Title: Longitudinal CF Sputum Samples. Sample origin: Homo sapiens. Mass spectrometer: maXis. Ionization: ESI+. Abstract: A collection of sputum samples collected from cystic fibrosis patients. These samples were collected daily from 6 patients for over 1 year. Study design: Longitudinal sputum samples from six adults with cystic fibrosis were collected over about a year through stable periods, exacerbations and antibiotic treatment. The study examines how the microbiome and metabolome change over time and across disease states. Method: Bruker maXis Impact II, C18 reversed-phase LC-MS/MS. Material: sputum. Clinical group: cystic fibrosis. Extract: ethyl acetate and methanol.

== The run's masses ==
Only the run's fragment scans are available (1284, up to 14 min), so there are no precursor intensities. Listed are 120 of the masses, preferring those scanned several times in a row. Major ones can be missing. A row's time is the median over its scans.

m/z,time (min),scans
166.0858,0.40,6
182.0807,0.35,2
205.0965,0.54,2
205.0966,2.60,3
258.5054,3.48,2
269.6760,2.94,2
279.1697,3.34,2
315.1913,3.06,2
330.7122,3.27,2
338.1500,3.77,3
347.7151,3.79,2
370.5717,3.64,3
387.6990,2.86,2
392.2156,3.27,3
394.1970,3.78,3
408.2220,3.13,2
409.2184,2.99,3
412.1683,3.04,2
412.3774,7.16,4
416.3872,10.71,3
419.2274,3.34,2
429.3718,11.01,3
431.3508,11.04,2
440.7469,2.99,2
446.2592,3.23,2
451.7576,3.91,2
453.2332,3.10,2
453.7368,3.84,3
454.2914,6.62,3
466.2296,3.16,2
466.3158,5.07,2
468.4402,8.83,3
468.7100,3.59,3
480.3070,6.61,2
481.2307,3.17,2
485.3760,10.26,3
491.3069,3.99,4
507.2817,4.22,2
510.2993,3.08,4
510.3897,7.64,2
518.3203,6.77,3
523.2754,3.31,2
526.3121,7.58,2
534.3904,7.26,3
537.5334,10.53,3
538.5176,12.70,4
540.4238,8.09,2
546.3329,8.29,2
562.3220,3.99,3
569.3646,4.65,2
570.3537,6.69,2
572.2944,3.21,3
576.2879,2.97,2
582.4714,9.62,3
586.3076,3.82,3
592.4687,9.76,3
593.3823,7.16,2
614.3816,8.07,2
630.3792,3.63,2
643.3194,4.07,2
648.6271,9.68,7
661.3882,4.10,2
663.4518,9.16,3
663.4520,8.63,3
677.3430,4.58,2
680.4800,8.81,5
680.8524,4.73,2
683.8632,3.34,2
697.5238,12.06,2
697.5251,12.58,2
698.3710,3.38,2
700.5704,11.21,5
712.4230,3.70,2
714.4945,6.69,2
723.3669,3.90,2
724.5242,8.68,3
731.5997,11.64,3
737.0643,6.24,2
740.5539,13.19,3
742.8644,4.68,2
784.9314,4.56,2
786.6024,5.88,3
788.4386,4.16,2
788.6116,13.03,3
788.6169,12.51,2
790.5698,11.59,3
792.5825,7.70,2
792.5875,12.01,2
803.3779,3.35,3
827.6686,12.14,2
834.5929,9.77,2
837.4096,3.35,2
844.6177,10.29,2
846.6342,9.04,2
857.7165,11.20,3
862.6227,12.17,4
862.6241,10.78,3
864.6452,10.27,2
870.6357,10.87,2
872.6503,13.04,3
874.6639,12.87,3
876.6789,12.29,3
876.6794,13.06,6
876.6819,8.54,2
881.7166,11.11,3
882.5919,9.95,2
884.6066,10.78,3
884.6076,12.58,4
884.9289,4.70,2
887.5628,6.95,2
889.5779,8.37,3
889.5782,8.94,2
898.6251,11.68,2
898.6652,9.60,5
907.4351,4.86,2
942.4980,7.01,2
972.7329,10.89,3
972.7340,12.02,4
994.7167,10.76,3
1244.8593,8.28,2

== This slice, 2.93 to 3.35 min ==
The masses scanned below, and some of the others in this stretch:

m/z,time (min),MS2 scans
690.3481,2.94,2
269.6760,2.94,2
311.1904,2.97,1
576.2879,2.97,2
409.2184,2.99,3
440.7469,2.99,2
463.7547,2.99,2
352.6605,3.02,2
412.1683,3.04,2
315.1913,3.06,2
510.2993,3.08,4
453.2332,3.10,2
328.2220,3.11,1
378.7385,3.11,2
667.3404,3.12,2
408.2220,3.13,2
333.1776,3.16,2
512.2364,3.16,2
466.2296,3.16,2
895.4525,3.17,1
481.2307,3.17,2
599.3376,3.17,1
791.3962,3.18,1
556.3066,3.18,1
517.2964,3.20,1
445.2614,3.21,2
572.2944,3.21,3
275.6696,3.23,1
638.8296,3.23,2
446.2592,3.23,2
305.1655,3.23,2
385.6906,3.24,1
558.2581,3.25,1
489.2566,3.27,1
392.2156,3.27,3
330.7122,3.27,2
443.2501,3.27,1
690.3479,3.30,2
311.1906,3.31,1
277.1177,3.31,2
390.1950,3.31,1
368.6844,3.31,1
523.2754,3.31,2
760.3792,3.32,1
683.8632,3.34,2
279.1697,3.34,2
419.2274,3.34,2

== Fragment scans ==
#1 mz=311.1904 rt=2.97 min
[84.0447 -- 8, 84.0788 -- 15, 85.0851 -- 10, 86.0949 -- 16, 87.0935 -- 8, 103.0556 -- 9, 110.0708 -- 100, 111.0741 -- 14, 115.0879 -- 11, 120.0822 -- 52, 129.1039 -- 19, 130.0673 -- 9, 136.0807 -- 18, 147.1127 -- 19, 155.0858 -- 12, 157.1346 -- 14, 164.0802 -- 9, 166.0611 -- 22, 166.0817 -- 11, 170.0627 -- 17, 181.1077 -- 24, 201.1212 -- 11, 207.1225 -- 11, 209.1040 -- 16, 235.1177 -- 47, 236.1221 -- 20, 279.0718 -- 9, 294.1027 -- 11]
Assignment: Small ions: 110.0708 C5H8N3+, 84.0447 C4H6NO+.

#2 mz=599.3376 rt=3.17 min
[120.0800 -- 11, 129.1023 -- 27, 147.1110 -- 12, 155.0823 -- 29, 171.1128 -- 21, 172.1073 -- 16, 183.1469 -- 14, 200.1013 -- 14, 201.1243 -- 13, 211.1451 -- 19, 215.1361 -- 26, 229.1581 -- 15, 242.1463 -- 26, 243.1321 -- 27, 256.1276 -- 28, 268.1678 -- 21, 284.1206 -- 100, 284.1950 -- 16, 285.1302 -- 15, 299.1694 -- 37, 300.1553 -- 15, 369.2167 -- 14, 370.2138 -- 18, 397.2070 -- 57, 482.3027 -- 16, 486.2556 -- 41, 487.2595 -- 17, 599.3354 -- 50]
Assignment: C27H47N6O9+; most likely C27H46N6O9 as [M+H]+. No structure assigned.
Peak formulas, by exact mass:
120.0800: C8H10N+
129.1023: C6H13N2O+
171.1128: C8H15N2O2+
172.1073: C7H14N3O2+
200.1013: C6H12N6O2+•
229.1581: C16H21O+
243.1321: C9H17N5O3+•
256.1276: C11H18N3O4+
268.1678: C16H20N4+•
285.1302: C10H17N6O4+
300.1553: C13H22N3O5+
370.2138: C23H30O4+•
397.2070: C18H29N4O6+
486.2556: C21H36N5O8+
599.3354: C27H47N6O9+ (precursor)

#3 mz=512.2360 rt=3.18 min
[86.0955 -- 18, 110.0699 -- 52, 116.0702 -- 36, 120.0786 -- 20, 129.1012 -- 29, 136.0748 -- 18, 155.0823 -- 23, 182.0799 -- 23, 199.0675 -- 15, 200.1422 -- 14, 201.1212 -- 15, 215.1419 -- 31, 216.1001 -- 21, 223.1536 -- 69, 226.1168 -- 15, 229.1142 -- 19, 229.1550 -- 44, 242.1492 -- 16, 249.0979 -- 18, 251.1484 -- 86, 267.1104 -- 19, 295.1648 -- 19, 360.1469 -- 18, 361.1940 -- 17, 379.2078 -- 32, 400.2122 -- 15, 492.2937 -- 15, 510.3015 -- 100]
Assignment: Small ions: 116.0702 C5H10NO2+.

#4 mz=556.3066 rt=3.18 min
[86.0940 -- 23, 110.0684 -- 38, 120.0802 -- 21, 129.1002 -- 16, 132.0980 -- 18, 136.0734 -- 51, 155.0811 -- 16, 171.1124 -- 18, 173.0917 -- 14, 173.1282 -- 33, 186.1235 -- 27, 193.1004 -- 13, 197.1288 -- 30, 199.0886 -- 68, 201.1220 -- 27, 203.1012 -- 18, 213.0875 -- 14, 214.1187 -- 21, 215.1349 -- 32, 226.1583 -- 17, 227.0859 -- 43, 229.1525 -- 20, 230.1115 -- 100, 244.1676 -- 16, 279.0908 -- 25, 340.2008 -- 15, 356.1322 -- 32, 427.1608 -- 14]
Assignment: Small ions: 173.1282 C8H17N2O2+, 173.0917 C7H13N2O3+, 171.1124 C8H15N2O2+, 155.0811 C7H11N2O2+, 120.0802 C8H10N+.

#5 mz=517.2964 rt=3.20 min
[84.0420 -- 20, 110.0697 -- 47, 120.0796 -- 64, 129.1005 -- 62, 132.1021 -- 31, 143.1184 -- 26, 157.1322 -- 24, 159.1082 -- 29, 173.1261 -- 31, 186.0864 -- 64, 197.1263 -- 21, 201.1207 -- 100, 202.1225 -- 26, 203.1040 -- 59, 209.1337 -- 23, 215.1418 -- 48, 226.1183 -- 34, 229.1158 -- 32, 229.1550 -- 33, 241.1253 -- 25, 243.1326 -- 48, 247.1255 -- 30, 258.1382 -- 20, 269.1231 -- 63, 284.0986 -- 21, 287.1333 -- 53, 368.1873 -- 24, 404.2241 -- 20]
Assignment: C22H41N6O8+; most likely C22H40N6O8 as [M+H]+. No structure assigned. A better scan would help confirm this.
Peak formulas, by exact mass:
120.0796: C8H10N+
132.1021: C6H14NO2+
143.1184: C7H15N2O+
186.0864: C7H12N3O3+
197.1263: C8H15N5O+•
203.1040: C9H11N6+
215.1418: C15H19O+
226.1183: C10H16N3O3+
229.1158: C8H15N5O3+•
229.1550: C11H21N2O3+
243.1326: C11H19N2O4+
284.0986: C10H14N5O5+
287.1333: C11H19N4O5+
404.2241: C17H32N4O7+•

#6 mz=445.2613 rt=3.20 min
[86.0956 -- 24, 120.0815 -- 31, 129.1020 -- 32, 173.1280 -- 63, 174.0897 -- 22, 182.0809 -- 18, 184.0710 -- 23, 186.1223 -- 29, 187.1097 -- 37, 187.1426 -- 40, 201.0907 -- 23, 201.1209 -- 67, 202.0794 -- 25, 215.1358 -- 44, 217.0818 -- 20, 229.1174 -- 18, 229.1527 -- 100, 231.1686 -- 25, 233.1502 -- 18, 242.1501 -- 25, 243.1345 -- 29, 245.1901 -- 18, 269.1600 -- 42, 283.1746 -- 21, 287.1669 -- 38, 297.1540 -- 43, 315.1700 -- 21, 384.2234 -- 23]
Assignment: Small ions: 173.1280 C8H17N2O2+, 129.1020 C6H13N2O+, 86.0956 C5H12N+.

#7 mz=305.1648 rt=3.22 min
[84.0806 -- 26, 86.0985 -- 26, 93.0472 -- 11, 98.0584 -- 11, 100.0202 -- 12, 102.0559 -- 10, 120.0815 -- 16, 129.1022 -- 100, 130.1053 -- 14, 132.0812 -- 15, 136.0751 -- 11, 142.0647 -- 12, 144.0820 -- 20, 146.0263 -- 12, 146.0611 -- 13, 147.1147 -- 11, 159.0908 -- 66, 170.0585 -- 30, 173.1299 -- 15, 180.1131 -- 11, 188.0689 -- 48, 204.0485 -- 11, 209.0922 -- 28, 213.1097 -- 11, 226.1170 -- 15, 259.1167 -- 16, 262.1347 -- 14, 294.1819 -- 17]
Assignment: Small ions: 159.0908 C10H11N2+, 142.0647 C10H8N+, 129.1022 C6H13N2O+, 84.0806 C5H10N+.

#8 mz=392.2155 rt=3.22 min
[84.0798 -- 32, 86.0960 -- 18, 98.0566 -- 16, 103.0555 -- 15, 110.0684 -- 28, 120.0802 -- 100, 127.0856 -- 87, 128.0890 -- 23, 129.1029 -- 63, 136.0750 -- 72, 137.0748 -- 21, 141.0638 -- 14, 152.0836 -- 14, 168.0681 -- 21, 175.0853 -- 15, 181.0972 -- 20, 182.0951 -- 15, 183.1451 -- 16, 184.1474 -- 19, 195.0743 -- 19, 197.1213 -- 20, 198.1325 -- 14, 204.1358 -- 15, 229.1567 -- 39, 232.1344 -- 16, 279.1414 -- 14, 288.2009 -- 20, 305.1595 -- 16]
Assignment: C20H30N3O5+; most likely C20H29N3O5 as [M+H]+. No structure assigned. A better scan would help confirm this.
Peak formulas, by exact mass:
84.0798: C5H10N+
86.0960: C5H12N+
120.0802: C8H10N+
127.0856: C6H11N2O+
129.1029: C6H13N2O+
136.0750: C8H10NO+
152.0836: C9H12O2+•
168.0681: C11H8N2+•
175.0853: C10H11N2O+
181.0972: C9H13N2O2+
182.0951: C13H12N+
229.1567: C14H19N3+•
Possible structures for C20H29N3O5 [M+H]+ (probability):
Tyr-Pro-Ile, CCC(C)C(NC(=O)C1CCCN1C(=O)C(N)Cc1ccc(O)cc1)C(=O)O (0.15)
Tyr-Pro-Leu, CC(C)CC(NC(=O)C1CCCN1C(=O)C(N)Cc1ccc(O)cc1)C(=O)O (0.08)
other (0.77)

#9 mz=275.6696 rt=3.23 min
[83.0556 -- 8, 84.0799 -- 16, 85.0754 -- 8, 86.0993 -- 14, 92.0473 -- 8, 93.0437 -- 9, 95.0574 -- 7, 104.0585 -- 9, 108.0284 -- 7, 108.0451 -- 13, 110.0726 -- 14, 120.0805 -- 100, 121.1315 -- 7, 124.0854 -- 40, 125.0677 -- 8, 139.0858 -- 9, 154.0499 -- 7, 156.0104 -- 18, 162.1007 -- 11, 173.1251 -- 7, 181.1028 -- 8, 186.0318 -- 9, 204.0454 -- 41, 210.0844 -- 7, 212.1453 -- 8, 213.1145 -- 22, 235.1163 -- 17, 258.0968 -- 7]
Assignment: Not annotated.

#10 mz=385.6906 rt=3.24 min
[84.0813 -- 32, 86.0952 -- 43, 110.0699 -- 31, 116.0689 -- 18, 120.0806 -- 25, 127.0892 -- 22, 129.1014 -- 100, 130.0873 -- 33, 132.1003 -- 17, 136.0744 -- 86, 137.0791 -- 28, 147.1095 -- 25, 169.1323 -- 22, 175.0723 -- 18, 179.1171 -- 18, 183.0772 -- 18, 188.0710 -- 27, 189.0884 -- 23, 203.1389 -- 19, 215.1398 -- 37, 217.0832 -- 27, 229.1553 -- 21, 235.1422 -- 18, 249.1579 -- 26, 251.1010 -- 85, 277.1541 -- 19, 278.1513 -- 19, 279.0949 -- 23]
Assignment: Small ions: 120.0806 C8H10N+.

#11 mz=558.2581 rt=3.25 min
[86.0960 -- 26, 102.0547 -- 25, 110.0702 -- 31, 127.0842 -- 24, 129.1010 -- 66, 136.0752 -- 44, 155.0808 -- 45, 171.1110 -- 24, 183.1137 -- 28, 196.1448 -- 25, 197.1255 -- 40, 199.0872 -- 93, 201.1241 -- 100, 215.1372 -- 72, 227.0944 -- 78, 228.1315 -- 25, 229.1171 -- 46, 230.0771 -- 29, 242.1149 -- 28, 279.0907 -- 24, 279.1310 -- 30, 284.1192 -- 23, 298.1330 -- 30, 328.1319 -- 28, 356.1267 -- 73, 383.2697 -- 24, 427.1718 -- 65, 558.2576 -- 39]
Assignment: Small ions: 155.0808 C7H11N2O2+, 136.0752 C8H10NO+, 102.0547 C4H8NO2+, 86.0960 C5H12N+.

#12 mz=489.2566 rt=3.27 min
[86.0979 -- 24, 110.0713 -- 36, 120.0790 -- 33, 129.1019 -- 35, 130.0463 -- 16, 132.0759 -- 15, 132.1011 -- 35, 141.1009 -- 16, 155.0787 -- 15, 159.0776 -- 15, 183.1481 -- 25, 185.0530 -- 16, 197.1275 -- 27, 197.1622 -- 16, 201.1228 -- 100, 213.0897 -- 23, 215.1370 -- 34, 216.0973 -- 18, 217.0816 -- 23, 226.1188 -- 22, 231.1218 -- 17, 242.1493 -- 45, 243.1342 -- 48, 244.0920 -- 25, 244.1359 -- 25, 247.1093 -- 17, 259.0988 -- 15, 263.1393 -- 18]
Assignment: Small ions: 129.1019 C6H13N2O+, 110.0713 C5H8N3+.

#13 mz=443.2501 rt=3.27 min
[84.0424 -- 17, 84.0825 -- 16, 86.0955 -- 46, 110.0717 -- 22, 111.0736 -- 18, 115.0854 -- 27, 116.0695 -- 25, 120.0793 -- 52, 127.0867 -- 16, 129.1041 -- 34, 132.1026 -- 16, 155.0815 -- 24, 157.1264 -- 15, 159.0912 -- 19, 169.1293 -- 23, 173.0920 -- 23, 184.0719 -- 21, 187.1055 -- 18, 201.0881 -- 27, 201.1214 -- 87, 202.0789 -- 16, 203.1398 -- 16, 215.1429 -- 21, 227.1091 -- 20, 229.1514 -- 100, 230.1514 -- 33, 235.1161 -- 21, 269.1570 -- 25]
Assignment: Small ions: 173.0920 C7H13N2O3+, 159.0912 C10H11N2+, 155.0815 C7H11N2O2+, 127.0867 C6H11N2O+.

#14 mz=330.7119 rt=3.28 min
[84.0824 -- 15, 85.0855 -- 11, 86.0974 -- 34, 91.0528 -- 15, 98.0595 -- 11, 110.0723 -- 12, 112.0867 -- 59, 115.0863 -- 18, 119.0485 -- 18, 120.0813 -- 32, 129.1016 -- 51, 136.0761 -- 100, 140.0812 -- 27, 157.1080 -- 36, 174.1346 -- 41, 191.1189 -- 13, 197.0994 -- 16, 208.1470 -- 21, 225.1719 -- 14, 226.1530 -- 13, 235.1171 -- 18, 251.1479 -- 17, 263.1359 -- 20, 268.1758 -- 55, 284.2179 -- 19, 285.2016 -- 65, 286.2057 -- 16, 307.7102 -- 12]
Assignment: Small ions: 129.1016 C6H13N2O+, 115.0863 C5H11N2O+, 112.0867 C5H10N3+, 98.0595 C5H8NO+.

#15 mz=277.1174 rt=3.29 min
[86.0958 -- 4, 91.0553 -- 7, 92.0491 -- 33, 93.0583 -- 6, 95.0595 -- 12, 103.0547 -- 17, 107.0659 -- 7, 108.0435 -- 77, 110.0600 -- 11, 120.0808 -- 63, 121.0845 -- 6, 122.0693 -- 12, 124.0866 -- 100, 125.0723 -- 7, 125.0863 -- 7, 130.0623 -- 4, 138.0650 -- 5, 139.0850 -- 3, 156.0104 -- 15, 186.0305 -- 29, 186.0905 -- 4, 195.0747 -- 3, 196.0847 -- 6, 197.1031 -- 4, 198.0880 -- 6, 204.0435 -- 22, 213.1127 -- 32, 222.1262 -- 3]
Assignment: Ion formula probably C14H17N2O4+.
Peak formulas, by exact mass:
92.0491: C6H6N+
95.0595: C5H7N2+
103.0547: C8H7+
108.0435: C6H6NO+
110.0600: C6H8NO+
120.0808: C8H10N+
186.0305: C11H6O3+•

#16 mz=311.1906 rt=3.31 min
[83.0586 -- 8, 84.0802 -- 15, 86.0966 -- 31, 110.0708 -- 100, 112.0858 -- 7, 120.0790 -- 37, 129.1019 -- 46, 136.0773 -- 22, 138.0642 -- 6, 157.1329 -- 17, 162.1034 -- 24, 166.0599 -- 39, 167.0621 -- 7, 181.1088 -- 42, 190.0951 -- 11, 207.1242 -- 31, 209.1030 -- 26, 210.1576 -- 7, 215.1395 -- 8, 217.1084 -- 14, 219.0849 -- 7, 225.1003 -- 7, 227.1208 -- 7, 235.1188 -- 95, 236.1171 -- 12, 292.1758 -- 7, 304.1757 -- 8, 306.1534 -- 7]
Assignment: Small ions: 157.1329 C8H17N2O+, 129.1019 C6H13N2O+, 110.0708 C5H8N3+, 86.0966 C5H12N+, 84.0802 C5H10N+.

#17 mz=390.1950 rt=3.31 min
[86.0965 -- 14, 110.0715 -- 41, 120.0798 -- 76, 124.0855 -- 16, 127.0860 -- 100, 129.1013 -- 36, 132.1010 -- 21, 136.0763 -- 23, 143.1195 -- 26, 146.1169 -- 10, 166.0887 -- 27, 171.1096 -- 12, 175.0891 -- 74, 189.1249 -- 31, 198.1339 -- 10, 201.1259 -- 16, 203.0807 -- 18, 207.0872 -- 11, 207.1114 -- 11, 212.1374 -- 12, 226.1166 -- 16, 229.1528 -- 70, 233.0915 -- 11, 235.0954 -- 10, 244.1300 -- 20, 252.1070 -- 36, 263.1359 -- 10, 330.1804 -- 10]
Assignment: Small ions: 146.1169 C7H16NO2+, 127.0860 C6H11N2O+, 120.0798 C8H10N+, 86.0965 C5H12N+.

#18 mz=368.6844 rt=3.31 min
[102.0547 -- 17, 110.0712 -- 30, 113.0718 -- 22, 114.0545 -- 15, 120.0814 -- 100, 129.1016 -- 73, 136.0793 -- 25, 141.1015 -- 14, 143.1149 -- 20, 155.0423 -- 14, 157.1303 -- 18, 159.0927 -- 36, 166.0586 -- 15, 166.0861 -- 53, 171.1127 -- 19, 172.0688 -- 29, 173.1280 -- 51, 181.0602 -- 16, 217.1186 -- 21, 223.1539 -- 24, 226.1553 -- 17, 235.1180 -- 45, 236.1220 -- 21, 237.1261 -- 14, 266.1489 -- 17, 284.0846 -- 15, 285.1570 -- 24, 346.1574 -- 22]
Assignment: Small ions: 166.0861 C9H12NO2+, 129.1016 C6H13N2O+, 114.0545 C5H8NO2+, 110.0712 C5H8N3+, 102.0547 C4H8NO2+.

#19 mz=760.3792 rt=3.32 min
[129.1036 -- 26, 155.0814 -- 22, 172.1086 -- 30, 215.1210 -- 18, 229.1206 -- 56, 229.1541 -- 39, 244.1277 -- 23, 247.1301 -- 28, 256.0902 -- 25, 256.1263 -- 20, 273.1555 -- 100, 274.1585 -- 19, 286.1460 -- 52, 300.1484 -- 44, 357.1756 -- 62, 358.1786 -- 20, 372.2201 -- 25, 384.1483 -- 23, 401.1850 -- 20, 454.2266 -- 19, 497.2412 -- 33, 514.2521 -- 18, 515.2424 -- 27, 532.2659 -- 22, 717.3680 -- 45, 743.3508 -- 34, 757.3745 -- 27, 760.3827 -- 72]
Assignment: Precursor loses NH3 to 743.3508. Small ions: 155.0814 C7H11N2O2+.

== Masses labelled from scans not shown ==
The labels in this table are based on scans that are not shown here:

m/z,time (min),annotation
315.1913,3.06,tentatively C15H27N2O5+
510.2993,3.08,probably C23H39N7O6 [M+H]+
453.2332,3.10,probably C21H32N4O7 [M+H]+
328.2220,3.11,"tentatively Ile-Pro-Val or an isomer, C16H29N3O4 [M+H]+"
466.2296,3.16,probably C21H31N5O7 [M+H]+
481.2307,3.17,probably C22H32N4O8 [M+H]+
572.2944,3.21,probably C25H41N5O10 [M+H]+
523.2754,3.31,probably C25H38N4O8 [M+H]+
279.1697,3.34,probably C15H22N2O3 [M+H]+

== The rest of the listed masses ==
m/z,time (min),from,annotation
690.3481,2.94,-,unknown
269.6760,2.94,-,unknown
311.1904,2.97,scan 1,unknown
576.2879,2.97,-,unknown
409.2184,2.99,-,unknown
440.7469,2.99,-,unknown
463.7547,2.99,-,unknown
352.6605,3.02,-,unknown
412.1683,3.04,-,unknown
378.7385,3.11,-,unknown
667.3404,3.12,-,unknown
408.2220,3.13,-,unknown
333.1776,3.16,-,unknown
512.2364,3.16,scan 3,unknown
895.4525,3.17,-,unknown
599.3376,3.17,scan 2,probably C27H46N6O9 [M+H]+
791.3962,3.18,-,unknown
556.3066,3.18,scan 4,unknown
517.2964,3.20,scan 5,probably C22H40N6O8 [M+H]+
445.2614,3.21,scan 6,unknown
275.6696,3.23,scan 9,unknown
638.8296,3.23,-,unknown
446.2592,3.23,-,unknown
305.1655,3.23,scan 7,unknown
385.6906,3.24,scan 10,unknown
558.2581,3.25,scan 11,unknown
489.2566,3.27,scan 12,unknown
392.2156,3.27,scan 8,probably C20H29N3O5 [M+H]+
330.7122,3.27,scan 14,unknown
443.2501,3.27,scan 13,unknown
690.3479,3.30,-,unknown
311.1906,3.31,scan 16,unknown
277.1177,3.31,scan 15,tentatively C14H17N2O4+
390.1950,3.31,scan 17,unknown
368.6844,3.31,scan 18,unknown
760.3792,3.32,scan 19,unknown
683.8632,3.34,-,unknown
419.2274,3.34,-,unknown